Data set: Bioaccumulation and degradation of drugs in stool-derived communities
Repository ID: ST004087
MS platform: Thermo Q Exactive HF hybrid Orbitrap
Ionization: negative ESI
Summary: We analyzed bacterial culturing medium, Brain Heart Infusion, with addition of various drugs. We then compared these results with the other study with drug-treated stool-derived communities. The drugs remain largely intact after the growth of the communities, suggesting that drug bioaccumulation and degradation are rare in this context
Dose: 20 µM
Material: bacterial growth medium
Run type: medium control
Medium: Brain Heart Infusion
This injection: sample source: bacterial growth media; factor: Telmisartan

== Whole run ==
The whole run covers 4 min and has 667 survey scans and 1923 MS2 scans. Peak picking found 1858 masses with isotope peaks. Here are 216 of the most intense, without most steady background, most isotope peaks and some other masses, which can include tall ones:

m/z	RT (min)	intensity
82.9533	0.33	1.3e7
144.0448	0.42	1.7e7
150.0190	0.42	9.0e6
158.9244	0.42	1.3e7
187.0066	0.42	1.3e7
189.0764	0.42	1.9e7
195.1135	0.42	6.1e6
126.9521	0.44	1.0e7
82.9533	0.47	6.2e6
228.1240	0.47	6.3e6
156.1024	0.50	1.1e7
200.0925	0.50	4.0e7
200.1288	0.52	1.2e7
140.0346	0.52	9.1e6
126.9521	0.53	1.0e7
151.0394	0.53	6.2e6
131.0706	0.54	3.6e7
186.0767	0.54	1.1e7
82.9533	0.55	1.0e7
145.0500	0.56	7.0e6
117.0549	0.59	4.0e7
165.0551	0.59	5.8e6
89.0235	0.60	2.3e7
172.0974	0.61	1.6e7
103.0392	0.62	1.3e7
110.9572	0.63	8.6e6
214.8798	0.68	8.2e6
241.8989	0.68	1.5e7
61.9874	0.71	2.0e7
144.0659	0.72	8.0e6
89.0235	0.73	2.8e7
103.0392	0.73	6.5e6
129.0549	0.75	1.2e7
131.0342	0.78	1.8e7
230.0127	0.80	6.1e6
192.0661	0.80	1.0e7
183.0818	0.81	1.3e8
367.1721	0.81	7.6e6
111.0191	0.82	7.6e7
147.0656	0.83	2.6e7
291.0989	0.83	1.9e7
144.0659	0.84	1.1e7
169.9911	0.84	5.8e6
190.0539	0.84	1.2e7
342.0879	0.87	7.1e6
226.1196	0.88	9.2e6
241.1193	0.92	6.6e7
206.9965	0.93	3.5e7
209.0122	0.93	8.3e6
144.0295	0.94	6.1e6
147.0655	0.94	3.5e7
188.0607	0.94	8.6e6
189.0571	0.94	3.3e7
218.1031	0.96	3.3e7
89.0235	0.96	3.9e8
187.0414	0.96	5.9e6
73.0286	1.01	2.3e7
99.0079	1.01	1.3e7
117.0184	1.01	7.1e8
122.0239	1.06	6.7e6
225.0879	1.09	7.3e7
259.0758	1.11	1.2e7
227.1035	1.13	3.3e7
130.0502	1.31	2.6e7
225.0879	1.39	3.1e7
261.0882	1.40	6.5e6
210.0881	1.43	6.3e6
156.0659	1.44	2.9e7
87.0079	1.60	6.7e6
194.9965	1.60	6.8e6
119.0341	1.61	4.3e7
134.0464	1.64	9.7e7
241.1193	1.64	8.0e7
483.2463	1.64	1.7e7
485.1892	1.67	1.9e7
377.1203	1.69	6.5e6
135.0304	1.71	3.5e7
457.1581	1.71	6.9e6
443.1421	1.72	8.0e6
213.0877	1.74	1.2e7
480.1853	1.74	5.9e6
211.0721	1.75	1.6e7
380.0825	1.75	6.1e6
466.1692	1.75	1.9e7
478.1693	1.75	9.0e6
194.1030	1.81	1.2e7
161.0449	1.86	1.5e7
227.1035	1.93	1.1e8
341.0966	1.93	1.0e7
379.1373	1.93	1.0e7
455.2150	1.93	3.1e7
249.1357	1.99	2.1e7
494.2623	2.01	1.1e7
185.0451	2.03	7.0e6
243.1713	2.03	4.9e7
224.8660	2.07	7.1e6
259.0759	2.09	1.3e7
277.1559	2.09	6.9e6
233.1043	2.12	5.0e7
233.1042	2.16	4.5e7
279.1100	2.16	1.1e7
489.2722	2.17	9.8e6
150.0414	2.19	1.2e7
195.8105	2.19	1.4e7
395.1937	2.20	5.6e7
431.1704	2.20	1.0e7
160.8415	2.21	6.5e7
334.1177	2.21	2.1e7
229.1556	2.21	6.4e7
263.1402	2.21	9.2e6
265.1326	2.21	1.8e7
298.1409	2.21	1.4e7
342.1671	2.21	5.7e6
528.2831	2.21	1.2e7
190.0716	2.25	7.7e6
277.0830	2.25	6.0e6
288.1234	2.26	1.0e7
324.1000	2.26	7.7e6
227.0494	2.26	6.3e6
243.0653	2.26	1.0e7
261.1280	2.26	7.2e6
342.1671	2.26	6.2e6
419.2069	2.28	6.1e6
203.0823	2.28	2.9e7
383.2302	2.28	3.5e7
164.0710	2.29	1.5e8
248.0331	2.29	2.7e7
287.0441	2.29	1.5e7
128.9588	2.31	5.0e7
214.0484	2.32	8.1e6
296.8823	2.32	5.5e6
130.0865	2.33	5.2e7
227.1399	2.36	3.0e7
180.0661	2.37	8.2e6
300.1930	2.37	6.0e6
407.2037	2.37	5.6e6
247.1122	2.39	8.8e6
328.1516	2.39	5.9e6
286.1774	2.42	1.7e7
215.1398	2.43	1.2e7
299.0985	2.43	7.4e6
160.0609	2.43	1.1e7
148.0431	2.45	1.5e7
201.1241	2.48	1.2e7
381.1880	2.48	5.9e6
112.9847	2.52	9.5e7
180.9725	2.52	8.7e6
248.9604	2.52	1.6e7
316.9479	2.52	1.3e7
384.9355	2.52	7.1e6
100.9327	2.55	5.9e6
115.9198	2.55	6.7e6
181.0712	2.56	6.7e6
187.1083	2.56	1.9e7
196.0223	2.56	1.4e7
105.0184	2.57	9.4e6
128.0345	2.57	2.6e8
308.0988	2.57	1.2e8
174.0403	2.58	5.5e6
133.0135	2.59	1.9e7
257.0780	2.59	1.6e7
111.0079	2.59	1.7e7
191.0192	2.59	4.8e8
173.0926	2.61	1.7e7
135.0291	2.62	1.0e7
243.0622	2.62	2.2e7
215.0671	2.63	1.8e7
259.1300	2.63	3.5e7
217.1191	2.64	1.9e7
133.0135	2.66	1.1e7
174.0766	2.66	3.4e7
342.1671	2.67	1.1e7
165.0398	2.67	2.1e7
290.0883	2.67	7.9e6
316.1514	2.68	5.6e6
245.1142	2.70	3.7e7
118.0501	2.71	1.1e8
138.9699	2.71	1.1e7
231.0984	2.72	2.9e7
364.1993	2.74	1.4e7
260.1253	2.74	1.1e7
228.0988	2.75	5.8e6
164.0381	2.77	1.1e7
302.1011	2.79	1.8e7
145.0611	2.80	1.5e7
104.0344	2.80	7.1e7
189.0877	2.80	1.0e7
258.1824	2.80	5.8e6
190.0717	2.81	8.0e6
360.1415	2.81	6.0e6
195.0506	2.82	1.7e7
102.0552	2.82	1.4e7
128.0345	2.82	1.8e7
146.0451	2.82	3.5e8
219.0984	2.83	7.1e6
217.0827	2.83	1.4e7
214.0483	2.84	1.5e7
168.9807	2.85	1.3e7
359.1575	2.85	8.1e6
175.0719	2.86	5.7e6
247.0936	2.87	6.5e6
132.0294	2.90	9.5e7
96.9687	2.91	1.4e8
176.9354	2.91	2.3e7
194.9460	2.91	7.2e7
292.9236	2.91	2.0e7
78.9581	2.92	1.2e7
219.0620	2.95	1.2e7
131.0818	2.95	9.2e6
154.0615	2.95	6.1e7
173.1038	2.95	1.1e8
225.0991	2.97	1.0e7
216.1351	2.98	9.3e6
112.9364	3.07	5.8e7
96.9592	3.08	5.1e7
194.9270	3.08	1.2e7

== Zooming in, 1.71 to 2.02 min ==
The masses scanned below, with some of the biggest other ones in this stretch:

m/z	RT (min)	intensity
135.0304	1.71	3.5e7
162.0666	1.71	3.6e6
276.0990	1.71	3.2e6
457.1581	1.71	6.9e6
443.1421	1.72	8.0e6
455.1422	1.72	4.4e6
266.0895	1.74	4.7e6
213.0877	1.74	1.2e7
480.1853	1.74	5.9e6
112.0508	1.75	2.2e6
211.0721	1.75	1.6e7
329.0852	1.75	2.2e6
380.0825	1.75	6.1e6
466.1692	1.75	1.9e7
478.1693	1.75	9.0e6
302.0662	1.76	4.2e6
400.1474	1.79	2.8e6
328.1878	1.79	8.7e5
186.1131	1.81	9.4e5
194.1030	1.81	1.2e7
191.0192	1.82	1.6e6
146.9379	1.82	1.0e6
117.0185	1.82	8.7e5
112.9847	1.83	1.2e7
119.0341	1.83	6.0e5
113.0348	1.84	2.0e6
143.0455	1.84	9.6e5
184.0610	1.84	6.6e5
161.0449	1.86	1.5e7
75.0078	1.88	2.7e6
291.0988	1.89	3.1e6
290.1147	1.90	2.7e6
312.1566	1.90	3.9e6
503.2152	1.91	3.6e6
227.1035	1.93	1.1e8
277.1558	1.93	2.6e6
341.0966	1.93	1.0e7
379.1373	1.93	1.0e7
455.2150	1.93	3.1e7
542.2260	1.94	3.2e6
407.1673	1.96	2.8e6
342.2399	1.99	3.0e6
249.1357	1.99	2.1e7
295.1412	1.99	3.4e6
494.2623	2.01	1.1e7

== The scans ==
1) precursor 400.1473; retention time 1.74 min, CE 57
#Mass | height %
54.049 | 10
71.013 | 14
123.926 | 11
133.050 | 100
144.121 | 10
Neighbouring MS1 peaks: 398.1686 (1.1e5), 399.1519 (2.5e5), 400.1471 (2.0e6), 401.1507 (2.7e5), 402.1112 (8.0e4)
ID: Formula: undetermined. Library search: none.

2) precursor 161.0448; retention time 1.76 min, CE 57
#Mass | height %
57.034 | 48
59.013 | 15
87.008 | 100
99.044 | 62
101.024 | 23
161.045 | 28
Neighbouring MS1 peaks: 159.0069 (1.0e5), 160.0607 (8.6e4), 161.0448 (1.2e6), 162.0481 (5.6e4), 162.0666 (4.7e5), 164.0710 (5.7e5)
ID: Ion formula C6H9O5-; adduct and structure open. (p = 1.00).
Peaks: 57.034 = C3H5O- | 59.013 = C2H3O2- | 87.008 = C3H3O3- (loss of C3H6O2) | 99.044 = C5H7O2- (loss of CH2O3) | 101.024 = C4H5O3- (loss of C2H4O2) | 161.045 = precursor

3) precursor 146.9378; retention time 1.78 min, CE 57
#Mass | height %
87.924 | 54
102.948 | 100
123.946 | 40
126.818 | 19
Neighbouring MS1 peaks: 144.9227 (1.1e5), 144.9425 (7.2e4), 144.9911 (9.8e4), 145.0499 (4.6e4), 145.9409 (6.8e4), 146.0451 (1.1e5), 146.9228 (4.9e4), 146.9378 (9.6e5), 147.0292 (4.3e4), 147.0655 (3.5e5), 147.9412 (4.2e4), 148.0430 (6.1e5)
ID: Likely iron adduct ion: FeC2H3O4-. (p = 0.96)

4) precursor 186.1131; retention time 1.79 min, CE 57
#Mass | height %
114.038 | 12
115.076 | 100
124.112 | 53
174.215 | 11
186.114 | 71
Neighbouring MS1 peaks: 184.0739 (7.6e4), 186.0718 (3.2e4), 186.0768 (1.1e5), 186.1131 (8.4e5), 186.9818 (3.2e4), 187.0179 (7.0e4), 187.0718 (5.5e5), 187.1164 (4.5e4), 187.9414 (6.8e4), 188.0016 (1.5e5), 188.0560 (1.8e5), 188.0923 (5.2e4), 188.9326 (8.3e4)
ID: C9H16NO3-; most likely C9H17NO3 as [M-H]-. No structure assigned. (p = 0.79).
Peaks: 115.076 = C6H11O2- (loss of C3H5NO) | 124.112 = C8H14N- (loss of CH2O3) | 186.114 = precursor

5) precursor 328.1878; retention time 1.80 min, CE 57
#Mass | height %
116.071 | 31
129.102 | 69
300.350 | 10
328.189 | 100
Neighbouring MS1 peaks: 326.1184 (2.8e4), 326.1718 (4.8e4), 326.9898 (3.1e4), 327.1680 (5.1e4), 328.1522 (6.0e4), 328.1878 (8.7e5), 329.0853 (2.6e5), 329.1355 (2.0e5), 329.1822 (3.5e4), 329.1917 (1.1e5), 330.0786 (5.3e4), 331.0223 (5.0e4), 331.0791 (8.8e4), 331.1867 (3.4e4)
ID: Ion formula C15H26N3O5-; adduct and structure open. This scan alone may not settle the call. (p = 0.92).
Peaks: 116.071 = C5H10NO2- | 129.102 = C6H13N2O- | 328.189 = precursor

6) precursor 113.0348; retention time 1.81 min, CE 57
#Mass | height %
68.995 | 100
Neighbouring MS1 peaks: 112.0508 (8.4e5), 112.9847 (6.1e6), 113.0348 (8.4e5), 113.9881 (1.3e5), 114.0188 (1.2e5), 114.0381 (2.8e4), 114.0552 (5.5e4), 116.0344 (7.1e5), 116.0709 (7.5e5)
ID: Ion formula C4H5N2O2-; adduct and structure open. Possibly formed in the source. Some main peaks are unassigned, so the spectrum may be mixed. The spectrum may be mixed.

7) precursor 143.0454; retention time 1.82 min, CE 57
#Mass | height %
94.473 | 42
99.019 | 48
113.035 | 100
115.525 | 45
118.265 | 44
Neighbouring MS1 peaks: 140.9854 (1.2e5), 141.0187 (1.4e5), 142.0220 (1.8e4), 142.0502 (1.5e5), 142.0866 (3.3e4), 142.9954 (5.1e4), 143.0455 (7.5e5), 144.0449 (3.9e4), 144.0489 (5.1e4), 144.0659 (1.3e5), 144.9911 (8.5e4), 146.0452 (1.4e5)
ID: Best ion formula, uncertain: C5H7N2O3-. (p = 0.65).
Structure candidates for C5H8N2O3 [M-H]-, most likely first: 3-(hydroxymethyl)piperazine-2,5-dione, O=C1CNC(=O)C(CO)N1, p=0.13 | 3-(2-hydroxyethyl)imidazolidine-2,4-dione, O=C1CNC(=O)N1CCO, p=0.05 | none of these, p=0.82
Peaks: 99.019 = C3H3N2O2- (loss of C2H4O) | 113.035 = C4H5N2O2- (loss of CH2O)

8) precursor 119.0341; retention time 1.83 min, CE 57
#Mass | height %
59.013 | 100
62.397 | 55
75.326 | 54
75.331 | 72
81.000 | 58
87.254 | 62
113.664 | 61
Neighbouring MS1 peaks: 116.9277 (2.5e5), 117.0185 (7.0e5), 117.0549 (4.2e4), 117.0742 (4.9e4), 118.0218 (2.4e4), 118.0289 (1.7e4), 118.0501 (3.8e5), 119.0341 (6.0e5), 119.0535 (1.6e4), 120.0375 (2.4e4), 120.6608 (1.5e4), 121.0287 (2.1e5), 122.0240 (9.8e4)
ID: Ion formula C4H7O4-; adduct and structure open. This scan alone may not settle the call. Some main peaks are unassigned, so the spectrum may be mixed.

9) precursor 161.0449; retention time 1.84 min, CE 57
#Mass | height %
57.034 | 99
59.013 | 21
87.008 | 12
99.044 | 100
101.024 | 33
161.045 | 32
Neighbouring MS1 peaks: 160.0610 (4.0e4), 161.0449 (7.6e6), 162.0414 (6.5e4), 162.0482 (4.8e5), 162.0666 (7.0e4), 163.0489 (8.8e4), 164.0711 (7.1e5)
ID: Ion formula C6H9O5-; adduct and structure open. (p = 1.00). Likely class: Fatty Acyls.
Peaks: 57.034 = C3H5O- | 59.013 = C2H3O2- | 87.008 = C3H3O3- (loss of C3H6O2) | 99.044 = C5H7O2- (loss of CH2O3) | 101.024 = C4H5O3- (loss of C2H4O2) | 161.045 = precursor

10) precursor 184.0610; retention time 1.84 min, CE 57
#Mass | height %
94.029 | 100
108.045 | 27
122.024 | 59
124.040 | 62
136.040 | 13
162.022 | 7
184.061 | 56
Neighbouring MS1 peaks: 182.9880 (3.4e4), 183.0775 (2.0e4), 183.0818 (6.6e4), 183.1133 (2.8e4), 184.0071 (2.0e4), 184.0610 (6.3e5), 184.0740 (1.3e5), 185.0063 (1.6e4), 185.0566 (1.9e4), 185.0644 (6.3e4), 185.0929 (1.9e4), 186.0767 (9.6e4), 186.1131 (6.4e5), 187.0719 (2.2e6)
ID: Ion formula C8H10NO4-; adduct and structure open. (p = 1.00).
Peaks: 94.029 = C5H4NO- (loss of C3H6O3) | 108.045 = C6H6NO- (loss of C2H4O3) | 122.024 = C6H4NO2- (loss of C2H6O2) | 124.040 = C6H6NO2- (loss of C2H4O2) | 136.040 = C7H6NO2- (loss of CH4O2) | 184.061 = precursor

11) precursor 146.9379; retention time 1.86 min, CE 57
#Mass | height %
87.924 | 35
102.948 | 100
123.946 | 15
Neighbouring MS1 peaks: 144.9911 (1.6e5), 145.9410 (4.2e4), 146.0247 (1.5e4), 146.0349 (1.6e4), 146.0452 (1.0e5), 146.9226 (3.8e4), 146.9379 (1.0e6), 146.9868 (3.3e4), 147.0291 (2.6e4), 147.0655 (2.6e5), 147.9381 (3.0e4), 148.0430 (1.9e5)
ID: Reads as inorganic or metal-containing ion. (p = 0.80)

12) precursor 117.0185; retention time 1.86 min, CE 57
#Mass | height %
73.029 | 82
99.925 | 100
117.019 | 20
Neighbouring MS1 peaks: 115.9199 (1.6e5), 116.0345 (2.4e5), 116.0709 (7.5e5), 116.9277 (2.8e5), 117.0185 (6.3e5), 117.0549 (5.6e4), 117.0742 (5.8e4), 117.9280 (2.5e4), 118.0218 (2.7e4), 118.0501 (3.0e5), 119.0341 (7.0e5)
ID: Ion formula C4H5O4-; adduct and structure open.

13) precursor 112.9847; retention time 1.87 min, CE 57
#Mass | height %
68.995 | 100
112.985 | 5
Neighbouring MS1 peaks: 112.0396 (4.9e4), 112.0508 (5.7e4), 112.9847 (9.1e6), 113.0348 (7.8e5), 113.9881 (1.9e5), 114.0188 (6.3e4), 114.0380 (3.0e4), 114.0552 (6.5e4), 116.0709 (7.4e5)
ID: [M-H]- of C2HF3O2, probably Trifluoroacetic acid, O=C(O)C(F)(F)F. (p = 0.77). Likely class: Carboxylic acids and derivatives. This scan alone may not settle the call.
Structure candidates for C2HF3O2 [M-H]-, most likely first: Trifluoroacetic acid, O=C(O)C(F)(F)F, p=0.77 | none of these, p=0.23
Peaks: 68.995 = CF3- (loss of CO2) | 112.985 = precursor

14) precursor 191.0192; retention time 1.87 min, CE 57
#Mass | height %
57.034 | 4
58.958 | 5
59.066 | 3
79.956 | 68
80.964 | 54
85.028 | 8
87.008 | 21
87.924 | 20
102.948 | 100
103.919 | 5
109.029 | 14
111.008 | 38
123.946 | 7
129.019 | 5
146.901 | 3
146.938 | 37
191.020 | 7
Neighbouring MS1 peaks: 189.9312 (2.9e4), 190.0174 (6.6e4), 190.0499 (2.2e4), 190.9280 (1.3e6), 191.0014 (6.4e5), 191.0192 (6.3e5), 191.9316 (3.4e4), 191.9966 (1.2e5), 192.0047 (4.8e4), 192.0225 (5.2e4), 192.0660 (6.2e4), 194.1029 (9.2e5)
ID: Ion formula C6H7O7-; adduct and structure open. Some main peaks are unassigned, so the spectrum may be mixed. The spectrum may be mixed.

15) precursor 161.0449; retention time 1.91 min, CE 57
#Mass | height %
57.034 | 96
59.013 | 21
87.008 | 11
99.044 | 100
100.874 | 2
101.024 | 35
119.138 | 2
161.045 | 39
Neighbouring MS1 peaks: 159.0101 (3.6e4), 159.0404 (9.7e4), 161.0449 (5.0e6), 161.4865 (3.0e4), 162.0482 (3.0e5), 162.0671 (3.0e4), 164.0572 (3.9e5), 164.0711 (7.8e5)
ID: Ion formula C6H9O5-; adduct and structure open. (p = 1.00).
Peaks: 57.034 = C3H5O- | 59.013 = C2H3O2- | 87.008 = C3H3O3- (loss of C3H6O2) | 99.044 = C5H7O2- (loss of CH2O3) | 101.024 = C4H5O3- (loss of C2H4O2) | 161.045 = precursor

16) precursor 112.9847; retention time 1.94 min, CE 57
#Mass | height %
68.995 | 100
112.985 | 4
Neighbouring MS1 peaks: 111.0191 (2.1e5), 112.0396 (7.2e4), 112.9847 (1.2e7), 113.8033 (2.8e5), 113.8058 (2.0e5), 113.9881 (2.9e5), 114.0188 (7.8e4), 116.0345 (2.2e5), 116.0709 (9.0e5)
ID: [M-H]- of C2HF3O2, probably Trifluoroacetic acid, O=C(O)C(F)(F)F. (p = 0.77). Likely class: Carboxylic acids and derivatives. This scan alone may not settle the call.
Structure candidates for C2HF3O2 [M-H]-, most likely first: Trifluoroacetic acid, O=C(O)C(F)(F)F, p=0.77 | none of these, p=0.23
Peaks: 68.995 = CF3- (loss of CO2) | 112.985 = precursor

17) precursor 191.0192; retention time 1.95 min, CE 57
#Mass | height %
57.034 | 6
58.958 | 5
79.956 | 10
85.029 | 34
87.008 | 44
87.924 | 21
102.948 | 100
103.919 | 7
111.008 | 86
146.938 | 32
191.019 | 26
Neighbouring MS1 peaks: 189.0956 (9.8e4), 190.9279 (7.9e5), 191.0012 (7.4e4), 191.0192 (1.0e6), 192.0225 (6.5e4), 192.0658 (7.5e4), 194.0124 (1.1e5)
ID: C6H8O7, seen as [M-H]-; assigned to Citric acid, O=C(O)CC(O)(CC(=O)O)C(=O)O. (p = 0.93). Likely class: Carboxylic acids and derivatives.
Structure candidates for C6H8O7 [M-H]-, most likely first: Citric acid, O=C(O)CC(O)(CC(=O)O)C(=O)O, p=0.93 | none of these, p=0.07
Peaks: 57.034 = C3H5O- | 85.029 = C4H5O2- | 87.008 = C3H3O3- | 111.008 = C5H3O3- (loss of CH4O4) | 191.019 = precursor

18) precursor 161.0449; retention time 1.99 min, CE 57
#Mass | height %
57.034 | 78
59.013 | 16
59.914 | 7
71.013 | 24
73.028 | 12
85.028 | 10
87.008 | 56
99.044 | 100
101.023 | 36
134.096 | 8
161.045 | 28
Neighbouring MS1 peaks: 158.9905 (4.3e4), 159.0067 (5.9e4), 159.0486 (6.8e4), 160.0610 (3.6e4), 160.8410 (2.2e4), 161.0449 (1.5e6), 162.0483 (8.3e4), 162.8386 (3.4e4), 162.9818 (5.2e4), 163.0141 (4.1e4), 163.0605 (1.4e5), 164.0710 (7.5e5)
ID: Formula C6H10O5, ion [M-H]-. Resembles Meglutol (CC(O)(CC(=O)O)CC(=O)O) but not peak for peak; possibly an isomer. Belongs to Lipids and lipid-like molecules > Fatty Acyls.
Peaks: 57.034 = C3H5O- | 59.013 = C2H3O2- | 73.028 = C3H5O2- (loss of C3H4O3) | 99.044 = C5H7O2- (loss of CH2O3) | 101.023 = C4H5O3- (loss of C2H4O2) | 161.045 = precursor

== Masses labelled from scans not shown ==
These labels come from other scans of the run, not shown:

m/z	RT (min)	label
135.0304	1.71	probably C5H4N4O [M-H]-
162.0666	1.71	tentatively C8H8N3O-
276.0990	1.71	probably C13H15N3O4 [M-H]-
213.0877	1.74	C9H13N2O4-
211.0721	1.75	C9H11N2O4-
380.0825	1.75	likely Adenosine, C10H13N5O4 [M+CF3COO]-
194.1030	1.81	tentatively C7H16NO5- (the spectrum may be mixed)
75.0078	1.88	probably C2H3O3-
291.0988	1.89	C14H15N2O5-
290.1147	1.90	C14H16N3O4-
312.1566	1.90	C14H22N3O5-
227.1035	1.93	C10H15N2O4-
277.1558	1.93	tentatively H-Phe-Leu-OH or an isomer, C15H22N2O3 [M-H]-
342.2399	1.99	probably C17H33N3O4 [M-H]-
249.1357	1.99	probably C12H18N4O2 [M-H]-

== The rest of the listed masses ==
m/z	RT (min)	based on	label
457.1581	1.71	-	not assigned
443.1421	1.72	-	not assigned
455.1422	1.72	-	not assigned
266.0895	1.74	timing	probably [M-H]- of the molecule that gives 380.0825 (likely Adenosine)
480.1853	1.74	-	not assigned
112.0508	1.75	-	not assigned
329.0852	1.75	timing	probably [M+NO3]- of the molecule that gives 380.0825 (likely Adenosine)
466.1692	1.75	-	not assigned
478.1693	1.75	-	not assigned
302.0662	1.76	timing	probably [M+Cl]- of the molecule that gives 380.0825 (likely Adenosine)
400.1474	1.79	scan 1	not assigned
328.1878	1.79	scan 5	probably C15H26N3O5-
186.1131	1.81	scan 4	probably C9H17NO3 [M-H]-
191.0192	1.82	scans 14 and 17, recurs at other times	Citric acid, C6H8O7 [M-H]- (perhaps background, or a peak's tail)
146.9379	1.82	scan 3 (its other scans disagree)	probably an iron adduct ion
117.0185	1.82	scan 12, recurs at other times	probably C4H5O4- (perhaps background, or a peak's tail)
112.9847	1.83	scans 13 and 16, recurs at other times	likely Trifluoroacetic acid, C2HF3O2 [M-H]-, usually a lab contaminant (perhaps background, or a peak's tail)
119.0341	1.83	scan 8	probably C4H7O4- (the spectrum may be mixed)
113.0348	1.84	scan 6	probably C4H5N2O2- (the spectrum may be mixed)
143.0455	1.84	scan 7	tentatively C5H7N2O3-
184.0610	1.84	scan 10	C8H10NO4-
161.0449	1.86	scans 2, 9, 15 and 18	tentatively Meglutol or an isomer, C6H10O5 [M-H]-
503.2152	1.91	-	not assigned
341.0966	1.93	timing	probably [M+CF3COO]- of the molecule that gives 227.1035 (C10H16N2O4)
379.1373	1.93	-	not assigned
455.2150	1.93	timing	probably [2M-H]- of the molecule that gives 227.1035 (C10H16N2O4)
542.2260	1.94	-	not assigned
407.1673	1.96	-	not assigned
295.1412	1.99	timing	probably [M+HCOO]- of the molecule that gives 249.1357 (C12H18N4O2)
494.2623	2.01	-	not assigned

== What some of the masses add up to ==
- At 1.75 min, 4 masses probably come from one molecule, likely Adenosine (C10H13N5O4): 380.0825 [M+CF3COO]-, 266.0895 [M-H]-, 302.0662 [M+Cl]- and 329.0852 [M+NO3]-.
- At 1.93 min, 3 masses probably come from one molecule, C10H16N2O4: 227.1035 [M-H]-, 341.0966 [M+CF3COO]- and 455.2150 [2M-H]-.
- At 1.99 min, 2 masses probably come from one molecule, C12H18N4O2: 249.1357 [M-H]- and 295.1412 [M+HCOO]-.